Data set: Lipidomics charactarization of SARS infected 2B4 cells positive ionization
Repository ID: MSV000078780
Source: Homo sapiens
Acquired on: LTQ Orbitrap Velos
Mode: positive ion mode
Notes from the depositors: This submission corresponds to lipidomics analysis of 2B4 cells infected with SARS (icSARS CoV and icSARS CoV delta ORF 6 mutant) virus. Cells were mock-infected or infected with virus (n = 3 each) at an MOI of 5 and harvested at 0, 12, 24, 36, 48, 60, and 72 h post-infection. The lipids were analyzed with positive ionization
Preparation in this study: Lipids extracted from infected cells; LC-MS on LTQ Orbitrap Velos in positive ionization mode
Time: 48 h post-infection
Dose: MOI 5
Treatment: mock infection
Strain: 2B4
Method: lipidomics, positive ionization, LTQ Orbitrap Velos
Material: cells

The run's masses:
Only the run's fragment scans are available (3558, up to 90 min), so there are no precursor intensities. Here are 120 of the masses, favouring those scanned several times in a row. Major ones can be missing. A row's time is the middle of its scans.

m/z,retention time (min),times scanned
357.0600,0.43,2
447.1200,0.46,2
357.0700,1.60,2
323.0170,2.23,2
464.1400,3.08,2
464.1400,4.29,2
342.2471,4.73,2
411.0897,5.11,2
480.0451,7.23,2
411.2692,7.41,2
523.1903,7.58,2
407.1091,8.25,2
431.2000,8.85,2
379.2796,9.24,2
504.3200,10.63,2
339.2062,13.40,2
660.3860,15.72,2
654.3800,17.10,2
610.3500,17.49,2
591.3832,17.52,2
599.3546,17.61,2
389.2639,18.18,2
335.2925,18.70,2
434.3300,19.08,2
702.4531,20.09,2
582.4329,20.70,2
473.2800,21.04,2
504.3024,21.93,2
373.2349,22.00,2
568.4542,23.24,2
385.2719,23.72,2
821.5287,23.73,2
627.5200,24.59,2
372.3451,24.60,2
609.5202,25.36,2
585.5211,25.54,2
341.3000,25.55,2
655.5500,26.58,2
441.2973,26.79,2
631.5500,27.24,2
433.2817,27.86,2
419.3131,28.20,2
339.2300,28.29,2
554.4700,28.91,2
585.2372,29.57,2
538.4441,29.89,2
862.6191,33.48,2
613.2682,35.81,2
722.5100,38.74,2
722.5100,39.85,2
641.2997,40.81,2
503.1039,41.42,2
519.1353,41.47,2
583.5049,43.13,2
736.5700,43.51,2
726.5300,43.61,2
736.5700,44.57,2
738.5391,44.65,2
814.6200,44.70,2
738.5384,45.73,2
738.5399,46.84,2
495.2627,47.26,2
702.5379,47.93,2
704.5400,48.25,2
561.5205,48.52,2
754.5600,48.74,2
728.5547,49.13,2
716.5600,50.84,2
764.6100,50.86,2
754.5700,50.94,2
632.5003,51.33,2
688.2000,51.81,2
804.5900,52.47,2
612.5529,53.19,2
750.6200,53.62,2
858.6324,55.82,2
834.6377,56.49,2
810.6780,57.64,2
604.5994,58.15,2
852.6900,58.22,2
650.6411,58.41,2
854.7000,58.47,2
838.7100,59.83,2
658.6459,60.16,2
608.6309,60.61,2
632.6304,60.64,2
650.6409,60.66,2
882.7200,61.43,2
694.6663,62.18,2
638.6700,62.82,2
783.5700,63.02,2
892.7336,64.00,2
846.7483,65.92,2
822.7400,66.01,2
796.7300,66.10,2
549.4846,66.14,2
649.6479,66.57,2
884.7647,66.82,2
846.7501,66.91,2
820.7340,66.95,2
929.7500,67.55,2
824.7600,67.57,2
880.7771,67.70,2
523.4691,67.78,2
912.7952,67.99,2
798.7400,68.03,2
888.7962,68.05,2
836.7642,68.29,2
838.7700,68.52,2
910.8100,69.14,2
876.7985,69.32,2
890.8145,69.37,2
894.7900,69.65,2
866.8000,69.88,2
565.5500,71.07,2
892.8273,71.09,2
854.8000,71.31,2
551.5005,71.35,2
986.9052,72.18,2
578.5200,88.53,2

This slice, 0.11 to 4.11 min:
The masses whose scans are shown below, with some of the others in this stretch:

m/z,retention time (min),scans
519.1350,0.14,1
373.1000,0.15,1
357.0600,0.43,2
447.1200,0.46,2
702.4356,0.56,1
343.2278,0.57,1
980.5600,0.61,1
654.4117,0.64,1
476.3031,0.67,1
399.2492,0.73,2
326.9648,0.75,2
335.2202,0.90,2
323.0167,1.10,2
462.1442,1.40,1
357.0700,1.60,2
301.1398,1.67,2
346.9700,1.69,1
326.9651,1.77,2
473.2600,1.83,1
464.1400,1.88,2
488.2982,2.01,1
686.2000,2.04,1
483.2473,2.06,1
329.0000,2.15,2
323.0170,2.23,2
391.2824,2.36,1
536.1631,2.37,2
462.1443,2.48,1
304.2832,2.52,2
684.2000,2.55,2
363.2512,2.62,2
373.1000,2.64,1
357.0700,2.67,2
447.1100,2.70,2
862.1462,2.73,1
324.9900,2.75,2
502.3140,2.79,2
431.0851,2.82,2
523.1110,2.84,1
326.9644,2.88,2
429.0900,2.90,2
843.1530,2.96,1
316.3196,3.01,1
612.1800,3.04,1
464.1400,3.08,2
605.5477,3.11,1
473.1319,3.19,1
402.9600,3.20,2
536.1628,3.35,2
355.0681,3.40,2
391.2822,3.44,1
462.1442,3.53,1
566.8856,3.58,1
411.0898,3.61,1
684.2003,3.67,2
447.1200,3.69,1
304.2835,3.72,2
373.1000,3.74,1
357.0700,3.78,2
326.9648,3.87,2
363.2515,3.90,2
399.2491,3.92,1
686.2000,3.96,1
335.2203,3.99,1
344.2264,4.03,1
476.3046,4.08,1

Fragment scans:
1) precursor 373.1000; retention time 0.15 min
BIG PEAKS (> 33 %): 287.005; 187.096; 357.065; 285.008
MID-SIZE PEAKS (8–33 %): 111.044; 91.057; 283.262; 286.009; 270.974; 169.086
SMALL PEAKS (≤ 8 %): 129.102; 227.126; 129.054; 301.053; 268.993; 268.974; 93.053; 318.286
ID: Fragments with one fitting formula: 169.086 C9H13O3+, 129.102 C6H13N2O+, 129.054 C6H9O3+, 111.044 C6H7O2+. No confident formula. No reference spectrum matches.

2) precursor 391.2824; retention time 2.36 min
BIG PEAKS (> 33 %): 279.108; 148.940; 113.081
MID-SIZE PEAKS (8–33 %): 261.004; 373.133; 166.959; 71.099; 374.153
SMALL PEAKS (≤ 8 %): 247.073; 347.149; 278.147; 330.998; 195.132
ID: Ion formula probably C24H39O4+. This scan alone may not settle the call. Much of the strong signal is not assigned to this ion.

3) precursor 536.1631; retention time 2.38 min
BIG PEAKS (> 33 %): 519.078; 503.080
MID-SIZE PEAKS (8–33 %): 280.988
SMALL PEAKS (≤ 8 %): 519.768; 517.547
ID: Likely siloxane background ion. This scan alone may not settle the call.

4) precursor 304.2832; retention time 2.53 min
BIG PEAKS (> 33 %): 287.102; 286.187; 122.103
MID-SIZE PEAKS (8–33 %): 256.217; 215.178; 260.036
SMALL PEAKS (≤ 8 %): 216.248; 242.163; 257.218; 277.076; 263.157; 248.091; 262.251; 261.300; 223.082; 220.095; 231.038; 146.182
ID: Ion formula C17H38NO3+; adduct and structure open. This scan alone may not settle the call. Much of the strong signal is not assigned to this ion.

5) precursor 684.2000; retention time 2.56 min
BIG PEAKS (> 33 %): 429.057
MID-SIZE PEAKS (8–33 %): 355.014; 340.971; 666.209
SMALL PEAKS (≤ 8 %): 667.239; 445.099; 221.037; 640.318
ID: Likely siloxane background ion. This scan alone may not settle the call.

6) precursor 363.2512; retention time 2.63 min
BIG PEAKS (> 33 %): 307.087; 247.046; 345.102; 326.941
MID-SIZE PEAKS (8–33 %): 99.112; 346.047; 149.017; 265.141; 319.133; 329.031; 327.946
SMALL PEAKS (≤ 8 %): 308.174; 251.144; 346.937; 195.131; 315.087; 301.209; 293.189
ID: Ion formula probably C22H35O4+. Much of the strong signal is not assigned to this ion.

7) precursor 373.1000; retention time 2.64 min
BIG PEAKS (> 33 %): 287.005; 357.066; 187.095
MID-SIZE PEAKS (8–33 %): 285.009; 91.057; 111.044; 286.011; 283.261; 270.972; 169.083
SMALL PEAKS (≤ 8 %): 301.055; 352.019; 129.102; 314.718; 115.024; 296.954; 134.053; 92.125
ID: Fragments with one fitting formula: 129.102 C6H13N2O+, 111.044 C6H7O2+. No confident formula. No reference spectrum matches.

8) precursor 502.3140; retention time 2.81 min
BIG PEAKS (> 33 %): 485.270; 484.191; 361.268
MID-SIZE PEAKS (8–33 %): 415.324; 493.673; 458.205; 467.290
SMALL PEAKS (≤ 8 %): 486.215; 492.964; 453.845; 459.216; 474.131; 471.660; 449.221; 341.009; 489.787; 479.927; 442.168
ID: Ion formula probably C29H44NO6+. This scan alone may not settle the call. Much of the strong signal is not assigned to this ion.

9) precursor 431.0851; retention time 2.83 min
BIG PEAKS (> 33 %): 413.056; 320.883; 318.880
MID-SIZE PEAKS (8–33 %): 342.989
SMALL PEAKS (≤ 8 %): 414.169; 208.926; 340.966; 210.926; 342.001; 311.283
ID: Likely inorganic or metal-containing ion.

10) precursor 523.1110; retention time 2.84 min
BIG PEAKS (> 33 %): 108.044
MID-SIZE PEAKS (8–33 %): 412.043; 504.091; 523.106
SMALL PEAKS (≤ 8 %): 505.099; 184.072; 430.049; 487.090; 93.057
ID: Fragments with one fitting formula: 108.044 C6H6NO+. Tentative formulas, best first: C21H23N4O10S+ 0.14. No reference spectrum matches.

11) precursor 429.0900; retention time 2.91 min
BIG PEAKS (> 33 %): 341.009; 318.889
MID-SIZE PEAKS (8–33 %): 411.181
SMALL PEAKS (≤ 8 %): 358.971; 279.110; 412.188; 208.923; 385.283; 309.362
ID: Likely inorganic or metal-containing ion. This scan alone may not settle the call.

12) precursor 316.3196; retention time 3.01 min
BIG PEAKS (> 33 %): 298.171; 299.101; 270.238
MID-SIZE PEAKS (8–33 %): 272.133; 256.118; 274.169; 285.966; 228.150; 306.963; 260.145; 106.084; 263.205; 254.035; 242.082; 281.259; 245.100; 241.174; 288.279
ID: Ion formula probably C19H42NO2+. Much of the strong signal is not assigned to this ion.

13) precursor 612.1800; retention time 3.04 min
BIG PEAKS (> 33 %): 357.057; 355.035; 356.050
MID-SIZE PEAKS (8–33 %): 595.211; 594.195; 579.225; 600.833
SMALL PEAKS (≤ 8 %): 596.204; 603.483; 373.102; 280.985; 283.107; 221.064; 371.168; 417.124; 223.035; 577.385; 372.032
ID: Likely siloxane background ion. This scan alone may not settle the call.

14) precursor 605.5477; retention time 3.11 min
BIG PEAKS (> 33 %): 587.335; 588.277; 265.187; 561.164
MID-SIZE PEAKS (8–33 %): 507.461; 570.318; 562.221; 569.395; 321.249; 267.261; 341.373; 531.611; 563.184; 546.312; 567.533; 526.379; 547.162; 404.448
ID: Ion formula C39H73O4+; adduct and structure open. This scan alone may not settle the call. Much of the strong signal is not assigned to this ion.

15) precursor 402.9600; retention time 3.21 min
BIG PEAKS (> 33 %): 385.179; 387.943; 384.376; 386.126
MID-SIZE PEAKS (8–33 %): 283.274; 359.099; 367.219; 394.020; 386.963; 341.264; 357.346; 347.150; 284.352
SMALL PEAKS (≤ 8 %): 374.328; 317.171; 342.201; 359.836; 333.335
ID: Likely inorganic or metal-containing ion. This scan alone may not settle the call.

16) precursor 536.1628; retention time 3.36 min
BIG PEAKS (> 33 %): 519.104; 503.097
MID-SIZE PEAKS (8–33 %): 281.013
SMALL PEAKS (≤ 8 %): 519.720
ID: Likely siloxane background ion. This scan alone may not settle the call.

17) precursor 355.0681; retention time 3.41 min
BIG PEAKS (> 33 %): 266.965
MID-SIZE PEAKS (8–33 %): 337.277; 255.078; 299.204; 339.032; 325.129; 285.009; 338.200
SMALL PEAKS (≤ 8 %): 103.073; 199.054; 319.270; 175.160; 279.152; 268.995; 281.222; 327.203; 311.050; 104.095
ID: Likely siloxane background ion. This scan alone may not settle the call.

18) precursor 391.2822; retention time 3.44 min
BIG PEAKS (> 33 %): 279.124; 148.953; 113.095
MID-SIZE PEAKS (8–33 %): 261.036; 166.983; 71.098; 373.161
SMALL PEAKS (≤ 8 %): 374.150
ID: C24H39O4+; most likely C24H38O4 as [M+H]+. No structure assigned. Much of the strong signal is not assigned to this ion.

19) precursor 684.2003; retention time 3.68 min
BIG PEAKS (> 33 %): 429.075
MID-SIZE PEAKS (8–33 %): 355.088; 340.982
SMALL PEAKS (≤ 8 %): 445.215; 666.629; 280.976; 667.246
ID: Likely siloxane background ion. This scan alone may not settle the call.

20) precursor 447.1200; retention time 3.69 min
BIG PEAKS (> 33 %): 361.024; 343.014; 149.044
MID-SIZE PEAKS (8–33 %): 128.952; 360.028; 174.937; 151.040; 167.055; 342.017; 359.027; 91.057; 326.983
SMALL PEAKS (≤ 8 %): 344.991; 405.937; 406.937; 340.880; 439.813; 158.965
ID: Tentative formulas, best first: C21H23N2O7S+ 0.40. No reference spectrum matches.

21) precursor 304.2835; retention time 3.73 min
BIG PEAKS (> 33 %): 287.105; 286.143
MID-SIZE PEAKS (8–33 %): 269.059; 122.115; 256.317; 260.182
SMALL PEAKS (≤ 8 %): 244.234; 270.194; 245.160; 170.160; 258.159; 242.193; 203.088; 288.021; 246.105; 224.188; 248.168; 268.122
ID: Ion formula C17H38NO3+; adduct and structure open. This scan alone may not settle the call. Much of the strong signal is not assigned to this ion.

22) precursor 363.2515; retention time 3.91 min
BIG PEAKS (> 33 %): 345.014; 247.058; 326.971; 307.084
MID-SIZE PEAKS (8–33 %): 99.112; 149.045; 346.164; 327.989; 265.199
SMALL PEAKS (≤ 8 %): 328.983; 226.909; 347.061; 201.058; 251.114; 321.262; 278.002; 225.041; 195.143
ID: Ion formula probably C22H35O4+. This scan alone may not settle the call. Much of the strong signal is not assigned to this ion.

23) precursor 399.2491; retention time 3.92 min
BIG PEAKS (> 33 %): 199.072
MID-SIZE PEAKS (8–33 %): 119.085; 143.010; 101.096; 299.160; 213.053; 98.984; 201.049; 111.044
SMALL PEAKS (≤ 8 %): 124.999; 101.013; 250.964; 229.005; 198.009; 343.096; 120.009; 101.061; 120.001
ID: Assigned product ions: 299.160 C12H28O6P+, 199.072 C6H16O5P+, 143.010 C2H8O5P+, 119.085 C9H11+, 101.096 C6H13O+, 98.984 H4O4P+. [M+H]+ of C18H39O7P; probably Tri(butoxyethyl)phosphate, CCCCOCCOP(=O)(OCCOCCCC)OCCOCCCC or a near isomer. Likely class: Organic phosphoric acids and derivatives.
Ranked candidates for C18H39O7P [M+H]+: Tri(butoxyethyl)phosphate, CCCCOCCOP(=O)(OCCOCCCC)OCCOCCCC: 0.44 | something else: 0.56

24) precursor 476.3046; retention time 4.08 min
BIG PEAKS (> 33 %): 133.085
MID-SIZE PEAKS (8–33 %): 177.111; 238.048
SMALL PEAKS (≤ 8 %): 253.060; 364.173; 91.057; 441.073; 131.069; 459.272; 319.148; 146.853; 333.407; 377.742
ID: Assigned ions: 177.111 C8H17O4+, 133.085 C6H13O3+. [M+NH4]+ of C20H42O11; best candidate, uncertain: decaethylene glycol, OCCOCCOCCOCCOCCOCCOCCOCCOCCOCCO. Likely class: Organooxygen compounds.
Ranked candidates for C20H42O11 [M+NH4]+: decaethylene glycol, OCCOCCOCCOCCOCCOCCOCCOCCOCCOCCO: 0.59 | something else: 0.41

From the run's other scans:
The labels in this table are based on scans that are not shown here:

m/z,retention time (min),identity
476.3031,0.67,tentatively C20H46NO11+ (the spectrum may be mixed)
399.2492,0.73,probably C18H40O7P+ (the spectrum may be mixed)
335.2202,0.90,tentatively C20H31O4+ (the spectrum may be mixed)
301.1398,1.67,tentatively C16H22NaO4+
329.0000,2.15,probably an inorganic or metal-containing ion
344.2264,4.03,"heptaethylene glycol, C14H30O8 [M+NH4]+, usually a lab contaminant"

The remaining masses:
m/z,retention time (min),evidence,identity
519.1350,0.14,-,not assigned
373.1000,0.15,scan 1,not assigned
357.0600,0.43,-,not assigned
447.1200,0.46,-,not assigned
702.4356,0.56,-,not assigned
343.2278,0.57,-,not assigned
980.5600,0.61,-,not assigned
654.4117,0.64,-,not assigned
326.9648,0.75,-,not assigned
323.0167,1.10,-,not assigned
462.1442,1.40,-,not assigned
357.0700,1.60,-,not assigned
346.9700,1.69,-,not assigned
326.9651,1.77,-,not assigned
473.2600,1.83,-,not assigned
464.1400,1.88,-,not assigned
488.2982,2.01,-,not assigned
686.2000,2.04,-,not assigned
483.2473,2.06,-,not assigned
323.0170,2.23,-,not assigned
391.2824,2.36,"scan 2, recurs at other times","tentatively C24H39O4+ (the spectrum may be mixed) (perhaps background, or a peak's tail)"
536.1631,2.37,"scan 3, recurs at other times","probably a siloxane background ion (perhaps background, or a peak's tail)"
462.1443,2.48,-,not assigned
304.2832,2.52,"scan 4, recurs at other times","probably C17H38NO3+ (the spectrum may be mixed) (perhaps background, or a peak's tail)"
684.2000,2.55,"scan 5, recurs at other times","probably a siloxane background ion (perhaps background, or a peak's tail)"
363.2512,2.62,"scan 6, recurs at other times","tentatively C22H35O4+ (the spectrum may be mixed) (perhaps background, or a peak's tail)"
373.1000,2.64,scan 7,not assigned
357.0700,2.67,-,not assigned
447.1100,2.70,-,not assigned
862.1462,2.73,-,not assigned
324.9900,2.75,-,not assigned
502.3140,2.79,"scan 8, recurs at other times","tentatively C29H44NO6+ (the spectrum may be mixed) (perhaps background, or a peak's tail)"
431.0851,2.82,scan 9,probably an inorganic or metal-containing ion
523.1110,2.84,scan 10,not assigned
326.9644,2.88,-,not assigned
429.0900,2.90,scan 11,probably an inorganic or metal-containing ion
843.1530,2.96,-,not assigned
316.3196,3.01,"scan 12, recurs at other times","tentatively C19H42NO2+ (the spectrum may be mixed) (perhaps background, or a peak's tail)"
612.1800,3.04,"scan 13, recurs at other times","probably a siloxane background ion (perhaps background, or a peak's tail)"
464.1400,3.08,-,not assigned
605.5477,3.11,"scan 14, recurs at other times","probably C39H73O4+ (the spectrum may be mixed) (perhaps background, or a peak's tail)"
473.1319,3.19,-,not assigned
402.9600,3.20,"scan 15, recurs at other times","probably an inorganic or metal-containing ion (perhaps background, or a peak's tail)"
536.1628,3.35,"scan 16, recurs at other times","probably a siloxane background ion (perhaps background, or a peak's tail)"
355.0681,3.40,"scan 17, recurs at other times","probably a siloxane background ion (perhaps background, or a peak's tail)"
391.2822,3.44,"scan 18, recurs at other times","probably C24H38O4 [M+H]+ (the spectrum may be mixed) (perhaps background, or a peak's tail)"
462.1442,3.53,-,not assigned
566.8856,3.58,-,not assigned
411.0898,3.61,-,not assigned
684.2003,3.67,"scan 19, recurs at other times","probably a siloxane background ion (perhaps background, or a peak's tail)"
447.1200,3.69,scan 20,not assigned
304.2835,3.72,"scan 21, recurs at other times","probably C17H38NO3+ (the spectrum may be mixed) (perhaps background, or a peak's tail)"
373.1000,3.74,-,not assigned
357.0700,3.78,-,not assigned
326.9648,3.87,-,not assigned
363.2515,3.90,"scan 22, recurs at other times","tentatively C22H35O4+ (the spectrum may be mixed) (perhaps background, or a peak's tail)"
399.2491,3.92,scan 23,"likely Tri(butoxyethyl)phosphate or an isomer, C18H39O7P [M+H]+, usually a lab contaminant"
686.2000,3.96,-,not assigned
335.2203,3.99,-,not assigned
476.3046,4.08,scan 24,"tentatively decaethylene glycol, C20H42O11 [M+NH4]+, usually a lab contaminant"